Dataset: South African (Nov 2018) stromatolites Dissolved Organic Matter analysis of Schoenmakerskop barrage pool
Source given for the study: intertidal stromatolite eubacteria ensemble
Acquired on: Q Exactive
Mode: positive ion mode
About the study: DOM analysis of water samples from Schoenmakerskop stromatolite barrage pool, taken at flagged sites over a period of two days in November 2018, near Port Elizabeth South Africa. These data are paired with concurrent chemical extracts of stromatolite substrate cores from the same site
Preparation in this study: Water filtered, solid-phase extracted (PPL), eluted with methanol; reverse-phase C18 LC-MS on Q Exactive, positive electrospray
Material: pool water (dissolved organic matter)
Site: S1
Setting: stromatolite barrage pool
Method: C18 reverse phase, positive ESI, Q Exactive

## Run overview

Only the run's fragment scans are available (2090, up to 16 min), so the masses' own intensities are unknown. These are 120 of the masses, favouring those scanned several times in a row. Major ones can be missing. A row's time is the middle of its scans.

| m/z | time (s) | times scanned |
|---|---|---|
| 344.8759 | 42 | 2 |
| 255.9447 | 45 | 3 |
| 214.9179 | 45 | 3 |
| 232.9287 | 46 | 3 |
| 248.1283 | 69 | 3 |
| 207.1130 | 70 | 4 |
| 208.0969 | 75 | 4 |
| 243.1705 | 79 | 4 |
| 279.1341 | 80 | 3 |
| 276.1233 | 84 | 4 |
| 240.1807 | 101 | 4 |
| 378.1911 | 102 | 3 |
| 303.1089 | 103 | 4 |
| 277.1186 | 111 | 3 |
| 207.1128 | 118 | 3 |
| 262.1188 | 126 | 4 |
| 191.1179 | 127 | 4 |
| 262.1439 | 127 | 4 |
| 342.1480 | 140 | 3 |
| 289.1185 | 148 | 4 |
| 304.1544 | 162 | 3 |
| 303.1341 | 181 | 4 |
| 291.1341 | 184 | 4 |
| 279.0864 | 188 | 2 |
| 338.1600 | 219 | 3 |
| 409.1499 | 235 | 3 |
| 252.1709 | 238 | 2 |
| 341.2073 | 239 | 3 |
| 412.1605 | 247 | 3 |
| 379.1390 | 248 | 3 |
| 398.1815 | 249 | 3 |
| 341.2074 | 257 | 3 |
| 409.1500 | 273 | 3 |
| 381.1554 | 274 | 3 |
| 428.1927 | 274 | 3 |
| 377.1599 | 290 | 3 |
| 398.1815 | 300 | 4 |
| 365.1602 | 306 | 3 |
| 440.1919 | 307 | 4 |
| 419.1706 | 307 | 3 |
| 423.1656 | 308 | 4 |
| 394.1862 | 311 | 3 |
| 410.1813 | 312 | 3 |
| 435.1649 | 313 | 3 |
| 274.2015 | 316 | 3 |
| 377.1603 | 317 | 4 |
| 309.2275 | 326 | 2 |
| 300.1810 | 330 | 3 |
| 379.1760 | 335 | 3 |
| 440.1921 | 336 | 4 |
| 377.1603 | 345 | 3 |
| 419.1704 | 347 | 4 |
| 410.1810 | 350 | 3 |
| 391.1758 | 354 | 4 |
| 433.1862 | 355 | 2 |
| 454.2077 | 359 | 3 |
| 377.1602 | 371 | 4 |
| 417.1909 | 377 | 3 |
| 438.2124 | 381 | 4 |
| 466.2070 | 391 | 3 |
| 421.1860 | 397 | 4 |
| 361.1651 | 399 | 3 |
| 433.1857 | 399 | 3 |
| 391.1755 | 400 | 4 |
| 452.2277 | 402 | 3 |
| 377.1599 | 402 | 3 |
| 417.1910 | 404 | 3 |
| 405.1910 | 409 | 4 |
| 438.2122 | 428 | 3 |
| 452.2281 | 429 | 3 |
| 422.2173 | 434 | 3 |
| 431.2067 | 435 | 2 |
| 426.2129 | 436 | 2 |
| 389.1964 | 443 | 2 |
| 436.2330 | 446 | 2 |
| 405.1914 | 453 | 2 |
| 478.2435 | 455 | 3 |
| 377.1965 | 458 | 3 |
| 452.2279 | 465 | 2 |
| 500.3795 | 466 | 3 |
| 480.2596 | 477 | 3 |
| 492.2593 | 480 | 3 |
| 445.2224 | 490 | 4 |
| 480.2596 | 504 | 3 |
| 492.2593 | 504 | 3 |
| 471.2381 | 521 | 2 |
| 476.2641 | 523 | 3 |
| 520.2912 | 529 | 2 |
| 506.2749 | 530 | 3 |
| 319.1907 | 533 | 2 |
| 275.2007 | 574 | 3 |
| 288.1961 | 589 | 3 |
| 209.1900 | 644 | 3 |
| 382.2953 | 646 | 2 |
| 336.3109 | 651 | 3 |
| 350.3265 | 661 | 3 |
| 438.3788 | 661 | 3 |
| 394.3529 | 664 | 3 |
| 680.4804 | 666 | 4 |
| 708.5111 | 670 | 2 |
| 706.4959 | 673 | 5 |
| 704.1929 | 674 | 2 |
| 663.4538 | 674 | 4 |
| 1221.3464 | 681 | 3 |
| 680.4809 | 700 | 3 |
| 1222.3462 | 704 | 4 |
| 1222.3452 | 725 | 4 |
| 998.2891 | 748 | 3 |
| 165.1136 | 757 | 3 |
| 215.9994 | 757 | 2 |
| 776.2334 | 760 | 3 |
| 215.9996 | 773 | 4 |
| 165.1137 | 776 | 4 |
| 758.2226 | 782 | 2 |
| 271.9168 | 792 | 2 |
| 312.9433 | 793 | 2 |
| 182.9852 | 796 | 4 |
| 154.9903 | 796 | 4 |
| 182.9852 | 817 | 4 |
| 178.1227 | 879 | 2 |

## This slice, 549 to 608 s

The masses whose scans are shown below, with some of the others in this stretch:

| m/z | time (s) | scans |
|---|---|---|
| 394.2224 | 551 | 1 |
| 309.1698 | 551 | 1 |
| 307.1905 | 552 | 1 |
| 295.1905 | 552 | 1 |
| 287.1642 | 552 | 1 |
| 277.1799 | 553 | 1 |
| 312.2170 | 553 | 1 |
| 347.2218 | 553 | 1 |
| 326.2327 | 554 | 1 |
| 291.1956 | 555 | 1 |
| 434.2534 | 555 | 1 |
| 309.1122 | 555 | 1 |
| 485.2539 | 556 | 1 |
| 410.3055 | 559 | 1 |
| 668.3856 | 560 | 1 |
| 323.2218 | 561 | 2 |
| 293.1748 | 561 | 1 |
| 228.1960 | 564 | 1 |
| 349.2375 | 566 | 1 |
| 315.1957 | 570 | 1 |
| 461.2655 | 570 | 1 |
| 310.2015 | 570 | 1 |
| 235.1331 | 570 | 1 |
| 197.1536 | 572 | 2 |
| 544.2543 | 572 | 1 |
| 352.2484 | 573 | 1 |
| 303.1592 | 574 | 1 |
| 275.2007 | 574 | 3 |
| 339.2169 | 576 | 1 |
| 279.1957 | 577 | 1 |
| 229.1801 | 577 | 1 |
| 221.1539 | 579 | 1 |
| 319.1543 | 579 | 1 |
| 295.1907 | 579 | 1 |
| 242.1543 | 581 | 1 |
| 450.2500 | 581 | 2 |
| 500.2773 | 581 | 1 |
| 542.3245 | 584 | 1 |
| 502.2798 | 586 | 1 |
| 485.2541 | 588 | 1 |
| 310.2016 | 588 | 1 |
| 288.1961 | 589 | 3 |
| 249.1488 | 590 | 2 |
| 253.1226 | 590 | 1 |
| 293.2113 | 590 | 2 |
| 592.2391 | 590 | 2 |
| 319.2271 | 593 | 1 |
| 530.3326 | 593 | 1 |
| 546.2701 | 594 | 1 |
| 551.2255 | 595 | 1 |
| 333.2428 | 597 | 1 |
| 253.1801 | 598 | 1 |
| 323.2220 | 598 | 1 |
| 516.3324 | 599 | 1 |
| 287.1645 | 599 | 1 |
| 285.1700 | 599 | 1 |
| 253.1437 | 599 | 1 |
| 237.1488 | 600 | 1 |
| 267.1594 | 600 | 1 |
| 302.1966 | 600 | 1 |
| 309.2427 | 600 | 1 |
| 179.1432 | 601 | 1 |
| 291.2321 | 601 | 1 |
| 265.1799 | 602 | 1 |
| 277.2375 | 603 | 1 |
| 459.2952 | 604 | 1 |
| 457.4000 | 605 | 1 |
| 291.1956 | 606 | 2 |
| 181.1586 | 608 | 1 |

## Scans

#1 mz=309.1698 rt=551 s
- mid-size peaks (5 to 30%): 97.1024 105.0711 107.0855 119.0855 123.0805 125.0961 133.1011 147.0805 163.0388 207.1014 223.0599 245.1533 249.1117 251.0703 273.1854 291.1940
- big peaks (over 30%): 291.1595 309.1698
The ion is C17H25O5+. Estimated probability 0.96.
Chance of each structure for C17H24O5 [M+H]+: CC1C(=O)OC23OC24C(C)C2(CCC4(C)CCC13)OCCO2 0.20; none of these 0.80
Fragment ions: m/z 107.0855 C8H11+; m/z 119.0855 C9H11+ (C8H14O5 lost); m/z 123.0805 C8H11O+ (C9H14O4 lost); m/z 125.0961 C8H13O+ (C9H12O4 lost); m/z 133.1011 C10H13+ (C7H12O5 lost); m/z 147.0805 C10H11O+ (C7H14O4 lost); m/z 163.0388 C9H7O3+ (C8H18O2 lost); m/z 207.1014 C12H15O3+ (C5H10O2 lost); m/z 223.0599 C11H11O5+ (C6H14 lost); m/z 245.1533 C16H21O2+ (CH2O2 + H2O lost); m/z 249.1117 C14H17O4+ (C3H8O lost); m/z 291.1595 C17H23O4+ (H2O lost); m/z 309.1698 precursor

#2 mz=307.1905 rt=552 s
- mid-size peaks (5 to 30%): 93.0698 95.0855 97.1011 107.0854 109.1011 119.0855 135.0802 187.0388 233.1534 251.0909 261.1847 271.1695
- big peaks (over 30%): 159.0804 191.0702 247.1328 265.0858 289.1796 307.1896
The ion is C18H27O4+. Estimated probability 0.98.
Fragment ions: m/z 93.0698 C7H9+; m/z 95.0855 C7H11+; m/z 97.1011 C7H13+; m/z 107.0854 C8H11+; m/z 109.1011 C8H13+ (C10H14O4 lost); m/z 119.0855 C9H11+ (C9H16O4 lost); m/z 135.0802 C9H11O+ (C9H16O3 lost); m/z 159.0804 C11H11O+ (C7H16O3 lost); m/z 191.0702 C11H11O3+ (C7H16O lost); m/z 233.1534 C15H21O2+ (C3H6O2 lost); m/z 247.1328 C15H19O3+ (C3H8O lost); m/z 261.1847 C17H25O2+ (CH2O2 lost); m/z 271.1695 C18H23O2+ (2 H2O lost); m/z 289.1796 C18H25O3+ (H2O lost); m/z 307.1896 precursor

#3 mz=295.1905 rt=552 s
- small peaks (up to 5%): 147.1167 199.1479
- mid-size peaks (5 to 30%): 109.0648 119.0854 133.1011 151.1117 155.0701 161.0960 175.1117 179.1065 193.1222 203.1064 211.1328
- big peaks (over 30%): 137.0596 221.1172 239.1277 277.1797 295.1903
The ion is C17H27O4+. Estimated probability 0.99.
Fragment ions: m/z 109.0648 C7H9O+ (C10H18O3 lost); m/z 119.0854 C9H11+ (C8H16O4 lost); m/z 133.1011 C10H13+ (C7H14O4 lost); m/z 137.0596 C8H9O2+ (C9H18O2 lost); m/z 147.1167 C11H15+ (C6H12O4 lost); m/z 151.1117 C10H15O+ (C7H12O3 lost); m/z 155.0701 C8H11O3+ (C9H16O lost); m/z 161.0960 C11H13O+ (C6H14O3 lost); m/z 175.1117 C12H15O+ (C5H12O3 lost); m/z 179.1065 C11H15O2+ (C6H12O2 lost); m/z 193.1222 C12H17O2+ (C5H10O2 lost); m/z 199.1479 C15H19+; m/z 211.1328 C12H19O3+ (C5H8O lost); m/z 221.1172 C13H17O3+ (C4H10O lost); m/z 239.1277 C13H19O4+ (C4H8 lost); m/z 277.1797 C17H25O3+ (H2O lost); m/z 295.1903 precursor

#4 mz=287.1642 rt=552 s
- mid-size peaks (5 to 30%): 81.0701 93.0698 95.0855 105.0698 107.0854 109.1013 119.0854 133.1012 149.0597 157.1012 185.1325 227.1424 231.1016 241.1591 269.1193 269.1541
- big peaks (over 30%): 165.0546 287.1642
The ion is C18H23O3+. Estimated probability 0.99.
Fragment ions: m/z 81.0701 C6H9+; m/z 93.0698 C7H9+ (C11H14O3 lost); m/z 95.0855 C7H11+ (C11H12O3 lost); m/z 105.0698 C8H9+ (C10H14O3 lost); m/z 107.0854 C8H11+ (C10H12O3 lost); m/z 109.1013 C8H13+ (C10H10O3 lost); m/z 119.0854 C9H11+ (C9H12O3 lost); m/z 133.1012 C10H13+ (C8H10O3 lost); m/z 149.0597 C9H9O2+ (C9H14O lost); m/z 157.1012 C12H13+ (C6H10O3 lost); m/z 165.0546 C9H9O3+ (C9H14 lost); m/z 185.1325 C14H17+ (C4H6O3 lost); m/z 227.1424 C16H19O+ (C2H4O2 lost); m/z 231.1016 C14H15O3+ (C4H8 lost); m/z 241.1591 C17H21O+ (CH2O2 lost); m/z 269.1541 C18H21O2+ (H2O lost); m/z 287.1642 precursor

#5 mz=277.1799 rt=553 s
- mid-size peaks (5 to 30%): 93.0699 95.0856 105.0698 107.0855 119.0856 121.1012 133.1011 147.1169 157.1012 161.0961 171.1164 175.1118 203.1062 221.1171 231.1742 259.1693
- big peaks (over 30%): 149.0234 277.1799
The ion is C17H25O3+. Estimated probability 0.99.
Fragment ions: m/z 93.0699 C7H9+ (C10H16O3 lost); m/z 95.0856 C7H11+ (C10H14O3 lost); m/z 105.0698 C8H9+ (C9H16O3 lost); m/z 107.0855 C8H11+ (C9H14O3 lost); m/z 119.0856 C9H11+ (C8H14O3 lost); m/z 121.1012 C9H13+ (C8H12O3 lost); m/z 133.1011 C10H13+ (C7H12O3 lost); m/z 147.1169 C11H15+ (C6H10O3 lost); m/z 149.0234 C8H5O3+ (C9H20 lost); m/z 157.1012 C12H13+ (C5H12O3 lost); m/z 161.0961 C11H13O+ (C6H12O2 lost); m/z 171.1164 C13H15+ (C4H10O3 lost); m/z 175.1118 C12H15O+ (C5H10O2 lost); m/z 203.1062 C13H15O2+ (C4H10O lost); m/z 221.1171 C13H17O3+ (C4H8 lost); m/z 231.1742 C16H23O+ (CH2O2 lost); m/z 259.1693 C17H23O2+ (H2O lost); m/z 277.1799 precursor

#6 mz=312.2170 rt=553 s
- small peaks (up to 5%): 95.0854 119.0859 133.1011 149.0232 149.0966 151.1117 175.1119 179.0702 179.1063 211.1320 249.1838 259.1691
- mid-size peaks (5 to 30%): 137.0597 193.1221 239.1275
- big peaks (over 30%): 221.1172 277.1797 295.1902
Ion C17H30NO4+, likely [M+NH4]+ of C17H26O4; structure open. Estimated probability 0.99.
Fragment ions: m/z 133.1011 C10H13+ (C7H17NO4 lost); m/z 137.0597 C8H9O2+ (C9H21NO2 lost); m/z 149.0232 C8H5O3+; m/z 193.1221 C12H17O2+ (C5H13NO2 lost); m/z 239.1275 C13H19O4+ (C4H11N lost); m/z 277.1797 C17H25O3+ (H2O + NH3 lost); m/z 295.1902 C17H27O4+ (NH3 lost)

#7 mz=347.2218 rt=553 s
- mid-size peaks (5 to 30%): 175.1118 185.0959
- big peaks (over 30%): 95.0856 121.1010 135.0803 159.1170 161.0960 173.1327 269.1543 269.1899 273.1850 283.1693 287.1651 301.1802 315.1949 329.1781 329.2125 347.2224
Ion C21H31O4+, likely [M+H]+ of C21H30O4; structure open. Estimated probability 0.79.
Fragment ions: m/z 95.0856 C7H11+; m/z 121.1010 C9H13+; m/z 135.0803 C9H11O+; m/z 159.1170 C12H15+ (C9H16O4 lost); m/z 161.0960 C11H13O+ (C10H18O3 lost); m/z 173.1327 C13H17+ (C8H14O4 lost); m/z 175.1118 C12H15O+ (C9H16O3 lost); m/z 185.0959 C13H13O+ (C8H18O3 lost); m/z 269.1543 C18H21O2+; m/z 269.1899 C19H25O+ (C2H6O3 lost); m/z 273.1850 C18H25O2+ (C3H6O2 lost); m/z 283.1693 C19H23O2+; m/z 287.1651 C18H23O3+ (C3H8O lost); m/z 301.1802 C19H25O3+ (C2H6O lost); m/z 315.1949 C20H27O3+ (CH4O lost); m/z 347.2224 precursor

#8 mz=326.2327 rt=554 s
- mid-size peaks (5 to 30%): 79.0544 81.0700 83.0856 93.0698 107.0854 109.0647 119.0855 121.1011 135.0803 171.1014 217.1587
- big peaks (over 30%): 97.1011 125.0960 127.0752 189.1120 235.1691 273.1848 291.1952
The ion is C18H32NO4+. Estimated probability 1.00.
Fragment ions: m/z 79.0544 C6H7+; m/z 81.0700 C6H9+; m/z 83.0856 C6H11+; m/z 93.0698 C7H9+; m/z 97.1011 C7H13+; m/z 107.0854 C8H11+; m/z 109.0647 C7H9O+; m/z 119.0855 C9H11+; m/z 121.1011 C9H13+; m/z 125.0960 C8H13O+; m/z 127.0752 C7H11O2+ (C11H21NO2 lost); m/z 135.0803 C9H11O+ (C9H21NO3 lost); m/z 171.1014 C9H15O3+ (C9H17NO lost); m/z 189.1120 C9H17O4+ (C9H15N lost); m/z 217.1587 C15H21O+; m/z 235.1691 C15H23O2+ (C3H9NO2 lost); m/z 273.1848 C18H25O2+ (2 H2O + NH3 lost); m/z 291.1952 C18H27O3+ (H2O + NH3 lost)

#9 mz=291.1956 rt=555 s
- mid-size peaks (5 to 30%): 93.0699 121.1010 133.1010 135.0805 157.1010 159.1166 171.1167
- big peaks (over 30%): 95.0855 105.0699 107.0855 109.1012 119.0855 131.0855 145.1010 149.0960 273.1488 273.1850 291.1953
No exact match. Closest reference: Dihydroartemisinin, CC1CCC2C(C)C(O)OC3OC4(C)CCC1C32OO4 ([M+H-2H2O]+ 249.1485), shifted by +42.0470 (+C3H6). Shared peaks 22, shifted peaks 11. That gives C18H27O3+. Treat the relationship as a lead only.
Fragment ions: m/z 93.0699 C7H9+ (C11H18O3 lost); m/z 95.0855 C7H11+ (C11H16O3 lost); m/z 105.0699 C8H9+ (C10H18O3 lost); m/z 107.0855 C8H11+ (C10H16O3 lost); m/z 109.1012 C8H13+ (C10H14O3 lost); m/z 119.0855 C9H11+ (C9H16O3 lost); m/z 121.1010 C9H13+ (C9H14O3 lost); m/z 131.0855 C10H11+ (C8H16O3 lost); m/z 133.1010 C10H13+ (C8H14O3 lost); m/z 135.0805 C9H11O+ (C9H16O2 lost); m/z 145.1010 C11H13+ (C7H14O3 lost); m/z 149.0960 C10H13O+ (C8H14O2 lost); m/z 157.1010 C12H13+ (C6H14O3 lost); m/z 159.1166 C12H15+ (C6H12O3 lost); m/z 171.1167 C13H15+ (C5H12O3 lost); m/z 273.1850 C18H25O2+ (H2O lost); m/z 291.1953 precursor

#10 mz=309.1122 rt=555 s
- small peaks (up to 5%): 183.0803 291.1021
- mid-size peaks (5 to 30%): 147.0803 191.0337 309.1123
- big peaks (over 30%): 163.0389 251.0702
Ion C19H17O4+, likely [M+H]+ of C19H16O4; structure open. Estimated probability 1.00.
Fragment ions: m/z 147.0803 C10H11O+ (C9H6O3 lost); m/z 163.0389 C9H7O3+ (C10H10O lost); m/z 191.0337 C10H7O4+ (C9H10 lost); m/z 251.0702 C16H11O3+ (C3H6O lost); m/z 309.1123 precursor

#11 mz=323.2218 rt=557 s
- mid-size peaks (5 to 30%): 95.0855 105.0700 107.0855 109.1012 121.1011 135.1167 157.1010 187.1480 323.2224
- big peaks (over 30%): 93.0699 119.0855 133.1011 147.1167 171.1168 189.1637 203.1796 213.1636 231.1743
The ion is C19H31O4+. Estimated probability 1.00.
Fragment ions: m/z 93.0699 C7H9+; m/z 95.0855 C7H11+; m/z 105.0700 C8H9+; m/z 107.0855 C8H11+; m/z 109.1012 C8H13+; m/z 119.0855 C9H11+; m/z 121.1011 C9H13+; m/z 133.1011 C10H13+ (C9H18O4 lost); m/z 135.1167 C10H15+ (C9H16O4 lost); m/z 147.1167 C11H15+ (C8H16O4 lost); m/z 157.1010 C12H13+; m/z 171.1168 C13H15+; m/z 187.1480 C14H19+ (C5H12O4 lost); m/z 189.1637 C14H21+ (C5H10O4 lost); m/z 203.1796 C15H23+ (C4H8O4 lost); m/z 213.1636 C16H21+; m/z 231.1743 C16H23O+ (C3H8O3 lost); m/z 323.2224 precursor

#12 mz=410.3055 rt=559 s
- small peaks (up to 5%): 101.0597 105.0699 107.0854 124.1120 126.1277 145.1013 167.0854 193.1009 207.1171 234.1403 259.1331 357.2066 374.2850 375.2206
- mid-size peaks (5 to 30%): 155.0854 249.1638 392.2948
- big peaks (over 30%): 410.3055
Ion C27H40NO2+, likely [M+H]+ of C27H39NO2; structure open. Estimated probability 0.97.
Fragment ions: m/z 101.0597 C5H9O2+; m/z 105.0699 C8H9+; m/z 107.0854 C8H11+; m/z 124.1120 C8H14N+; m/z 126.1277 C8H16N+; m/z 145.1013 C11H13+; m/z 155.0854 C12H11+; m/z 167.0854 C13H11+; m/z 193.1009 C15H13+; m/z 207.1171 C16H15+; m/z 234.1403 C18H18+•; m/z 249.1638 C19H21+ (C8H19NO2 lost); m/z 374.2850 C27H36N+ (2 H2O lost); m/z 392.2948 C27H38NO+ (H2O lost); m/z 410.3055 precursor

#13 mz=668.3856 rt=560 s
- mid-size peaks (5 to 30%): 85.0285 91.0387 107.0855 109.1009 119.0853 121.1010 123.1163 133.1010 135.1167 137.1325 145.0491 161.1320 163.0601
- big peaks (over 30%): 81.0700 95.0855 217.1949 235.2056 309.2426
Tentative composition C31H58NO14+.
Fragment ions: m/z 81.0700 C6H9+; m/z 85.0285 C4H5O2+; m/z 91.0387 C3H7O3+; m/z 95.0855 C7H11+; m/z 107.0855 C8H11+; m/z 109.1009 C8H13+; m/z 119.0853 C9H11+; m/z 121.1010 C9H13+; m/z 123.1163 C9H15+; m/z 133.1010 C10H13+; m/z 135.1167 C10H15+; m/z 137.1325 C10H17+; m/z 145.0491 C6H9O4+; m/z 161.1320 C12H17+; m/z 163.0601 C6H11O5+; m/z 217.1949 C16H25+; m/z 235.2056 C16H27O+; m/z 309.2426 C19H33O3+

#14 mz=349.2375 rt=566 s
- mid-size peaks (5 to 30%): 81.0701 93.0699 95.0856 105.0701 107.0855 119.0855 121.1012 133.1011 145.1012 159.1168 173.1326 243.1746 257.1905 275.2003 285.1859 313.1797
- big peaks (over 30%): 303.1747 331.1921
Tentative composition C21H33O4+. Estimated probability 0.90.
Fragment ions: m/z 81.0701 C6H9+; m/z 93.0699 C7H9+; m/z 95.0856 C7H11+; m/z 105.0701 C8H9+; m/z 107.0855 C8H11+; m/z 119.0855 C9H11+; m/z 121.1012 C9H13+; m/z 133.1011 C10H13+; m/z 145.1012 C11H13+; m/z 159.1168 C12H15+ (C9H18O4 lost); m/z 173.1326 C13H17+ (C8H16O4 lost); m/z 243.1746 C17H23O+ (C4H10O3 lost); m/z 257.1905 C18H25O+ (C3H8O3 lost); m/z 275.2003 C18H27O2+ (C3H6O2 lost); m/z 285.1859 C19H25O2+

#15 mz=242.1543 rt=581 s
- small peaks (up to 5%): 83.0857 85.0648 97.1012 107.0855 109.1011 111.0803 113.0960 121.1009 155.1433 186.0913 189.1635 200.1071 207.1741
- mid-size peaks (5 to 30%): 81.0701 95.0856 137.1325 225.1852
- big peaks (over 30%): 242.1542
Tentative composition C16H20NO+. Estimated probability 0.81.
Fragment ions: m/z 81.0701 C6H9+ (C10H11NO lost); m/z 83.0857 C6H11+ (C10H9NO lost); m/z 85.0648 C5H9O+ (C11H11N lost); m/z 95.0856 C7H11+ (C9H9NO lost); m/z 97.1012 C7H13+ (C9H7NO lost); m/z 107.0855 C8H11+ (C8H9NO lost); m/z 109.1011 C8H13+ (C8H7NO lost); m/z 111.0803 C7H11O+ (C9H9N lost); m/z 113.0960 C7H13O+ (C9H7N lost); m/z 121.1009 C9H13+ (C7H7NO lost); m/z 137.1325 C10H17+ (C6H3NO lost); m/z 186.0913 C12H12NO+ (C4H8 lost); m/z 200.1071 C13H14NO+ (C3H6 lost); m/z 242.1542 precursor

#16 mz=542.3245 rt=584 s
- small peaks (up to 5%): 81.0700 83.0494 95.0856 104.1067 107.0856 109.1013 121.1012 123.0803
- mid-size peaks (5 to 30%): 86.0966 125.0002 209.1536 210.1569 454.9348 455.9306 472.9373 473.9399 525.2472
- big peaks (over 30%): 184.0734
[M+H]+ of LPC 20:5, C28H48NO7P (rule-based lipid annotation).
Fragment ions: m/z 81.0700 C6H9+; m/z 86.0966 C5H12N+; m/z 104.1067 C5H14NO+; m/z 107.0856 C8H11+; m/z 125.0002 C2H6O4P+; m/z 184.0734 C5H15NO4P+; m/z 209.1536 C13H21O2+

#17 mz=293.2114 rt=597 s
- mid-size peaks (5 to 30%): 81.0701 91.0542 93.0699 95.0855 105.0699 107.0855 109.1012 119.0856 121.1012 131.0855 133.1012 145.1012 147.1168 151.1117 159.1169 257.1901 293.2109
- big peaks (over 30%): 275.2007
The ion is C18H29O3+. Estimated probability 1.00.
Fragment ions: m/z 81.0701 C6H9+; m/z 91.0542 C7H7+; m/z 93.0699 C7H9+; m/z 95.0855 C7H11+ (C11H18O3 lost); m/z 105.0699 C8H9+ (C10H20O3 lost); m/z 107.0855 C8H11+ (C10H18O3 lost); m/z 109.1012 C8H13+ (C10H16O3 lost); m/z 119.0856 C9H11+ (C9H18O3 lost); m/z 121.1012 C9H13+ (C9H16O3 lost); m/z 131.0855 C10H11+ (C8H18O3 lost); m/z 133.1012 C10H13+ (C8H16O3 lost); m/z 145.1012 C11H13+ (C7H16O3 lost); m/z 147.1168 C11H15+ (C7H14O3 lost); m/z 151.1117 C10H15O+ (C8H14O2 lost); m/z 159.1169 C12H15+ (C6H14O3 lost); m/z 257.1901 C18H25O+ (2 H2O lost); m/z 275.2007 C18H27O2+ (H2O lost); m/z 293.2109 precursor

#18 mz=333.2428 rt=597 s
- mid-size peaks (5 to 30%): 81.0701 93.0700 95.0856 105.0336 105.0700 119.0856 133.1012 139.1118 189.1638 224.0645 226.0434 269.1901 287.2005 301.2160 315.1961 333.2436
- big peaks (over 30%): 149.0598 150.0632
The ion is C21H33O3+. Estimated probability 0.99.
Fragment ions: m/z 81.0701 C6H9+; m/z 93.0700 C7H9+; m/z 95.0856 C7H11+; m/z 105.0336 C7H5O+; m/z 105.0700 C8H9+; m/z 119.0856 C9H11+; m/z 133.1012 C10H13+; m/z 139.1118 C9H15O+ (C12H18O2 lost); m/z 149.0598 C9H9O2+ (C12H24O lost); m/z 189.1638 C14H21+ (C7H12O3 lost); m/z 269.1901 C19H25O+; m/z 287.2005 C19H27O2+ (C2H6O lost); m/z 301.2160 C20H29O2+ (CH4O lost); m/z 333.2436 precursor

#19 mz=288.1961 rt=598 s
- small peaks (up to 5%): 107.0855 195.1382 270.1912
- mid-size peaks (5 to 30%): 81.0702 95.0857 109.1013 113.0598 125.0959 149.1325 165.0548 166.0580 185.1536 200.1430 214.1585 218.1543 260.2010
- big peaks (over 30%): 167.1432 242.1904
The ion is C18H26NO2+. Estimated probability 0.98.
Fragment ions: m/z 81.0702 C6H9+; m/z 95.0857 C7H11+ (C11H15NO2 lost); m/z 107.0855 C8H11+ (C10H15NO2 lost); m/z 109.1013 C8H13+ (C10H13NO2 lost); m/z 113.0598 C6H9O2+ (C12H17N lost); m/z 125.0959 C8H13O+ (C10H13NO lost); m/z 149.1325 C11H17+ (C7H9NO2 lost); m/z 167.1432 C11H19O+ (C7H7NO lost); m/z 185.1536 C11H21O2+ (C7H5N lost); m/z 195.1382 C12H19O2+ (C6H7N lost); m/z 200.1430 C14H18N+ (C4H8O2 lost); m/z 214.1585 C15H20N+ (C3H6O2 lost); m/z 218.1543 C14H20NO+ (C4H6O lost); m/z 242.1904 C17H24N+ (CH2O2 lost); m/z 260.2010 C17H26NO+ (CO lost)

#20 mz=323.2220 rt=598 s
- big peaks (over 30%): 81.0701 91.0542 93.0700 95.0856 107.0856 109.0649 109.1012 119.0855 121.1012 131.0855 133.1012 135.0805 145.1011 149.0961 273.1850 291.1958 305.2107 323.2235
The ion is C19H31O4+. Estimated probability 1.00.
Fragment ions: m/z 81.0701 C6H9+; m/z 91.0542 C7H7+; m/z 93.0700 C7H9+; m/z 95.0856 C7H11+; m/z 107.0856 C8H11+; m/z 109.0649 C7H9O+; m/z 109.1012 C8H13+; m/z 119.0855 C9H11+; m/z 121.1012 C9H13+; m/z 131.0855 C10H11+ (C9H20O4 lost); m/z 133.1012 C10H13+ (C9H18O4 lost); m/z 135.0805 C9H11O+ (C10H20O3 lost); m/z 145.1011 C11H13+ (C8H18O4 lost); m/z 149.0961 C10H13O+ (C9H18O3 lost); m/z 273.1850 C18H25O2+; m/z 291.1958 C18H27O3+ (CH4O lost); m/z 305.2107 C19H29O3+ (H2O lost); m/z 323.2235 precursor

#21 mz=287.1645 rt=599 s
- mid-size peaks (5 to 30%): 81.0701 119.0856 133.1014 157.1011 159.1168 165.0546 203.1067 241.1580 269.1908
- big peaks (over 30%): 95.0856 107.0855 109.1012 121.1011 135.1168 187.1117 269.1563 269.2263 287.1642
The ion is C18H23O3+. Estimated probability 0.99.
Fragment ions: m/z 81.0701 C6H9+; m/z 95.0856 C7H11+ (C11H12O3 lost); m/z 107.0855 C8H11+ (C10H12O3 lost); m/z 109.1012 C8H13+ (C10H10O3 lost); m/z 119.0856 C9H11+ (C9H12O3 lost); m/z 121.1011 C9H13+ (C9H10O3 lost); m/z 133.1014 C10H13+ (C8H10O3 lost); m/z 135.1168 C10H15+ (C8H8O3 lost); m/z 157.1011 C12H13+ (C6H10O3 lost); m/z 159.1168 C12H15+ (C6H8O3 lost); m/z 165.0546 C9H9O3+ (C9H14 lost); m/z 187.1117 C13H15O+ (C5H8O2 lost); m/z 203.1067 C13H15O2+ (C5H8O lost); m/z 241.1580 C17H21O+ (CH2O2 lost); m/z 287.1642 precursor

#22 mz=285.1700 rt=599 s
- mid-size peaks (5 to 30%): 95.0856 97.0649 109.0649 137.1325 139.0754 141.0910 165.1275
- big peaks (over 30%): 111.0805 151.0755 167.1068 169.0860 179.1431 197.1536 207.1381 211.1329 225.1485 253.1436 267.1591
The ion is C15H25O5+. Estimated probability 0.99.
Fragment ions: m/z 95.0856 C7H11+ (C8H14O5 lost); m/z 97.0649 C6H9O+ (C9H16O4 lost); m/z 109.0649 C7H9O+ (C8H16O4 lost); m/z 111.0805 C7H11O+ (C8H14O4 lost); m/z 137.1325 C10H17+ (C5H8O5 lost); m/z 139.0754 C8H11O2+ (C7H14O3 lost); m/z 141.0910 C8H13O2+ (C7H12O3 lost); m/z 151.0755 C9H11O2+ (C6H14O3 lost); m/z 165.1275 C11H17O+ (C4H8O4 lost); m/z 167.1068 C10H15O2+ (C5H10O3 lost); m/z 169.0860 C9H13O3+ (C6H12O2 lost); m/z 179.1431 C12H19O+ (C3H6O4 lost); m/z 197.1536 C12H21O2+ (C3H4O3 lost); m/z 207.1381 C13H19O2+ (C2H6O3 lost); m/z 211.1329 C12H19O3+ (C3H6O2 lost); m/z 225.1485 C13H21O3+ (C2H4O2 lost); m/z 253.1436 C14H21O4+ (CH4O lost); m/z 267.1591 C15H23O4+ (H2O lost)

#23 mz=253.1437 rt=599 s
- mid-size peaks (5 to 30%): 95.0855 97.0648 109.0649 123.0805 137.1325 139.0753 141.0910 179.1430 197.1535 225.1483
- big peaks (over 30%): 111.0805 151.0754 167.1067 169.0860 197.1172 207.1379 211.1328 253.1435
The ion is C14H21O4+. Estimated probability 1.00.
Fragment ions: m/z 95.0855 C7H11+ (C7H10O4 lost); m/z 97.0648 C6H9O+ (C8H12O3 lost); m/z 109.0649 C7H9O+ (C7H12O3 lost); m/z 111.0805 C7H11O+ (C7H10O3 lost); m/z 123.0805 C8H11O+ (C6H10O3 lost); m/z 137.1325 C10H17+ (C4H4O4 lost); m/z 139.0753 C8H11O2+ (C6H10O2 lost); m/z 141.0910 C8H13O2+ (C6H8O2 lost); m/z 151.0754 C9H11O2+ (C5H10O2 lost); m/z 167.1067 C10H15O2+ (C4H6O2 lost); m/z 169.0860 C9H13O3+ (C5H8O lost); m/z 179.1430 C12H19O+ (C2H2O3 lost); m/z 197.1172 C11H17O3+ (C3H4O lost); m/z 197.1535 C12H21O2+ (C2O2 lost); m/z 207.1379 C13H19O2+ (CH2O2 lost); m/z 211.1328 C12H19O3+ (C2H2O lost); m/z 225.1483 C13H21O3+ (CO lost); m/z 253.1435 precursor

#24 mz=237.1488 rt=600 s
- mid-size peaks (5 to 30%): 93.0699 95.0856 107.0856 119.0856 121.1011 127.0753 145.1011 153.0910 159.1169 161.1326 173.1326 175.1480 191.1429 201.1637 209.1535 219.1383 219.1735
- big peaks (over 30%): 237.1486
Ion C14H21O3+, likely [M+H]+ of C14H20O3; structure open. Estimated probability 0.70.
Fragment ions: m/z 93.0699 C7H9+ (C7H12O3 lost); m/z 95.0856 C7H11+ (C7H10O3 lost); m/z 107.0856 C8H11+ (C6H10O3 lost); m/z 119.0856 C9H11+ (C5H10O3 lost); m/z 121.1011 C9H13+ (C5H8O3 lost); m/z 127.0753 C7H11O2+ (C7H10O lost); m/z 145.1011 C11H13+ (C3H8O3 lost); m/z 153.0910 C9H13O2+ (C5H8O lost); m/z 159.1169 C12H15+ (C2H6O3 lost); m/z 161.1326 C12H17+ (C2H4O3 lost); m/z 173.1326 C13H17+ (CH2O2 + H2O lost); m/z 175.1480 C13H19+ (CH2O3 lost); m/z 191.1429 C13H19O+ (CH2O2 lost); m/z 209.1535 C13H21O2+ (CO lost); m/z 219.1383 C14H19O2+ (H2O lost); m/z 237.1486 precursor

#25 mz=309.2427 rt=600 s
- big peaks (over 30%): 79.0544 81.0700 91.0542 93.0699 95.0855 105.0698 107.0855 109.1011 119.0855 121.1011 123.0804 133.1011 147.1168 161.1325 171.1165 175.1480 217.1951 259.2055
The ion is C19H33O3+. Estimated probability 1.00.
Fragment ions: m/z 79.0544 C6H7+; m/z 81.0700 C6H9+; m/z 91.0542 C7H7+; m/z 93.0699 C7H9+; m/z 95.0855 C7H11+; m/z 105.0698 C8H9+; m/z 107.0855 C8H11+; m/z 109.1011 C8H13+; m/z 119.0855 C9H11+ (C10H22O3 lost); m/z 121.1011 C9H13+ (C10H20O3 lost); m/z 123.0804 C8H11O+ (C11H22O2 lost); m/z 133.1011 C10H13+ (C9H20O3 lost); m/z 147.1168 C11H15+ (C8H18O3 lost); m/z 161.1325 C12H17+ (C7H16O3 lost); m/z 175.1480 C13H19+ (C6H14O3 lost); m/z 217.1951 C16H25+ (C3H8O3 lost); m/z 259.2055 C18H27O+

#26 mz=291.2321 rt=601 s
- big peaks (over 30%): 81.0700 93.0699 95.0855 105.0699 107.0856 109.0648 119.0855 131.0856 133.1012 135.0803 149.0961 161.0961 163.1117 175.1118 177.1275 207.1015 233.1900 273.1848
The ion is C19H31O2+. Estimated probability 0.99.
Fragment ions: m/z 81.0700 C6H9+; m/z 93.0699 C7H9+ (C12H22O2 lost); m/z 95.0855 C7H11+ (C12H20O2 lost); m/z 105.0699 C8H9+ (C11H22O2 lost); m/z 107.0856 C8H11+ (C11H20O2 lost); m/z 109.0648 C7H9O+ (C12H22O lost); m/z 119.0855 C9H11+ (C10H20O2 lost); m/z 131.0856 C10H11+ (C9H20O2 lost); m/z 133.1012 C10H13+ (C9H18O2 lost); m/z 135.0803 C9H11O+ (C10H20O lost); m/z 149.0961 C10H13O+ (C9H18O lost); m/z 161.0961 C11H13O+ (C8H18O lost); m/z 163.1117 C11H15O+ (C8H16O lost); m/z 175.1118 C12H15O+ (C7H16O lost); m/z 177.1275 C12H17O+ (C7H14O lost); m/z 233.1900 C16H25O+ (C3H6O lost)

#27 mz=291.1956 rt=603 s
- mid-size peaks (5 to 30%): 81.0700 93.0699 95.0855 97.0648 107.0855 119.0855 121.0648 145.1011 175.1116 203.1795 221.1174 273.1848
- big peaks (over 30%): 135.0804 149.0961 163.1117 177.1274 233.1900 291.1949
The ion is C18H27O3+. Estimated probability 1.00.
Fragment ions: m/z 81.0700 C6H9+; m/z 93.0699 C7H9+ (C11H18O3 lost); m/z 95.0855 C7H11+ (C11H16O3 lost); m/z 97.0648 C6H9O+ (C12H18O2 lost); m/z 107.0855 C8H11+ (C10H16O3 lost); m/z 119.0855 C9H11+ (C9H16O3 lost); m/z 121.0648 C8H9O+ (C10H18O2 lost); m/z 135.0804 C9H11O+ (C9H16O2 lost); m/z 145.1011 C11H13+ (C7H14O3 lost); m/z 149.0961 C10H13O+ (C8H14O2 lost); m/z 163.1117 C11H15O+ (C7H12O2 lost); m/z 175.1116 C12H15O+ (C6H12O2 lost); m/z 177.1274 C12H17O+ (C6H10O2 lost); m/z 203.1795 C15H23+ (C3H4O3 lost); m/z 221.1174 C13H17O3+ (C5H10 lost); m/z 233.1900 C16H25O+ (C2H2O2 lost); m/z 273.1848 C18H25O2+ (H2O lost); m/z 291.1949 precursor

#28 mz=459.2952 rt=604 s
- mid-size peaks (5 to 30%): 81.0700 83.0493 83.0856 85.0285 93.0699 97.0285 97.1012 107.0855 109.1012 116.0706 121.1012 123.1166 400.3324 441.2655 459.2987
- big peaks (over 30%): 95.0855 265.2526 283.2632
Losses from the precursor: C6H8O6 to 283.2632. By mass alone: 123.1166 C9H15+, 121.1012 C9H13+, 116.0706 C5H10NO2+, 109.1012 C8H13+, 107.0855 C8H11+, 97.1012 C7H13+, 97.0285 C5H5O2+, 95.0855 C7H11+, 93.0699 C7H9+, 85.0285 C4H5O2+, 83.0856 C6H11+, 83.0493 C5H7O+, 81.0700 C6H9+.

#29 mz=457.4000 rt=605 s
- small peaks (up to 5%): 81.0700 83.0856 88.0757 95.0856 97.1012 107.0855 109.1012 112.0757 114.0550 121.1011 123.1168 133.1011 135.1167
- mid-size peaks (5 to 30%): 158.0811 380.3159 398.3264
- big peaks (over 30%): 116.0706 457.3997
The ion is C26H53N2O4+. Estimated probability 0.99.
Fragment ions: m/z 81.0700 C6H9+; m/z 88.0757 C4H10NO+; m/z 95.0856 C7H11+; m/z 97.1012 C7H13+; m/z 107.0855 C8H11+; m/z 109.1012 C8H13+; m/z 112.0757 C6H10NO+; m/z 116.0706 C5H10NO2+; m/z 121.1011 C9H13+; m/z 158.0811 C7H12NO3+; m/z 380.3159 C23H42NO3+; m/z 398.3264 C23H44NO4+ (C3H9N lost); m/z 457.3997 precursor

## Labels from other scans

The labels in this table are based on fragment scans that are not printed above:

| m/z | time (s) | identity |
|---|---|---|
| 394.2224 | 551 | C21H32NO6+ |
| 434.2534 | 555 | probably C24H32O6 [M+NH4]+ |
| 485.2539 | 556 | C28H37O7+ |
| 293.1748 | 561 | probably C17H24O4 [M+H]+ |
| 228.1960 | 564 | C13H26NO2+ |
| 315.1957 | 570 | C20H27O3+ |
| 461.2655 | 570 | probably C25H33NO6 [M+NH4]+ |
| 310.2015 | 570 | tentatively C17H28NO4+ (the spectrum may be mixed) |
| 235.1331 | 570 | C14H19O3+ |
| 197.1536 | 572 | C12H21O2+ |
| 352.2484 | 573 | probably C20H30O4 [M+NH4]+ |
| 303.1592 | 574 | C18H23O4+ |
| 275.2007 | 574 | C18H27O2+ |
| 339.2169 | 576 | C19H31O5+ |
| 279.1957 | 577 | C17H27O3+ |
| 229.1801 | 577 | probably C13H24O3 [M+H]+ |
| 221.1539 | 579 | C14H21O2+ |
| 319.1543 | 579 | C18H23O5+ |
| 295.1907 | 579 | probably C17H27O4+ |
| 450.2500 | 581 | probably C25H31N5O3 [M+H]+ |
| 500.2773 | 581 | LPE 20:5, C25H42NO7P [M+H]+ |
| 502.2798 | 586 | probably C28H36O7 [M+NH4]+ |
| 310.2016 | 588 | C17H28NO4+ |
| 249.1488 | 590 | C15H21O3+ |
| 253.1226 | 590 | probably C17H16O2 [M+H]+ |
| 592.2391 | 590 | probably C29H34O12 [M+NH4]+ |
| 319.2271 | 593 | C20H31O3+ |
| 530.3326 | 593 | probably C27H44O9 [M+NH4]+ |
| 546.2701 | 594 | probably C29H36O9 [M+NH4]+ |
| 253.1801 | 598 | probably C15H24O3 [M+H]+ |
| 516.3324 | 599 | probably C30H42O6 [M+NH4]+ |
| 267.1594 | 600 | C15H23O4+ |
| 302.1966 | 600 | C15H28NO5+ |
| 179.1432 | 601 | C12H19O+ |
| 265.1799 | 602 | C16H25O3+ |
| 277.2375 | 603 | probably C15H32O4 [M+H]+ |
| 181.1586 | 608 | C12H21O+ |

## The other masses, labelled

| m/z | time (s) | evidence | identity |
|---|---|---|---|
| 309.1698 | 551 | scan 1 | C17H25O5+ |
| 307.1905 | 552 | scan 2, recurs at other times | C18H27O4+ (perhaps background, or a peak's tail) |
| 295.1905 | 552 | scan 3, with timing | probably [M+H]+ of the molecule that gives 312.2170 (C17H26O4) |
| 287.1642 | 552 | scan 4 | C18H23O3+ |
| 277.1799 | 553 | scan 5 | C17H25O3+ |
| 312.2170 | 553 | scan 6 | probably C17H26O4 [M+NH4]+ |
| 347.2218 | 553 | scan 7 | probably C21H30O4 [M+H]+ |
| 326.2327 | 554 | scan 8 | C18H32NO4+ |
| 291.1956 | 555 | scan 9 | C18H27O3+ |
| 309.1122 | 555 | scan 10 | probably C19H16O4 [M+H]+ |
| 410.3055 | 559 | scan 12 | probably C27H39NO2 [M+H]+ |
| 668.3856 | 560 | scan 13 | tentatively C31H58NO14+ |
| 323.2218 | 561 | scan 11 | C19H31O4+ |
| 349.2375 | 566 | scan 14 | tentatively C21H33O4+ |
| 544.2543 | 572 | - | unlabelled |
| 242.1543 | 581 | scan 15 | tentatively C16H20NO+ |
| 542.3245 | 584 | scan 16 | LPC 20:5, C28H48NO7P [M+H]+ |
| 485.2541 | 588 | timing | probably [M+H]+ of the molecule that gives 502.2798 (C28H36O7) |
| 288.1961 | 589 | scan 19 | C18H26NO2+ |
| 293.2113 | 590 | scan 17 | C18H29O3+ |
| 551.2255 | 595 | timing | probably [M+Na]+ of the molecule that gives 546.2701 (C29H36O9) |
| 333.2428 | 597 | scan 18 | C21H33O3+ |
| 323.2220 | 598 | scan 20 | C19H31O4+ |
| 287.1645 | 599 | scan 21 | C18H23O3+ |
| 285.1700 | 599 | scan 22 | C15H25O5+ |
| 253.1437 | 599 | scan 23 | C14H21O4+ |
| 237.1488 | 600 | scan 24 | probably C14H20O3 [M+H]+ |
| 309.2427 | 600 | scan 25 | C19H33O3+ |
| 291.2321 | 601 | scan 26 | C19H31O2+ |
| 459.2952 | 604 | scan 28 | unlabelled |
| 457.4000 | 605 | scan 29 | C26H53N2O4+ |
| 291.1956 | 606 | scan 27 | C18H27O3+ |

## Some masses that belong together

- At 553 s, 2 masses probably come from one molecule, C17H26O4: 312.2170 [M+NH4]+ and 295.1905 [M+H]+.
- At 586 s, 2 masses probably come from one molecule, C28H36O7: 502.2798 [M+NH4]+ and 485.2541 [M+H]+.
- At 594 s, 2 masses probably come from one molecule, C29H36O9: 546.2701 [M+NH4]+ and 551.2255 [M+Na]+.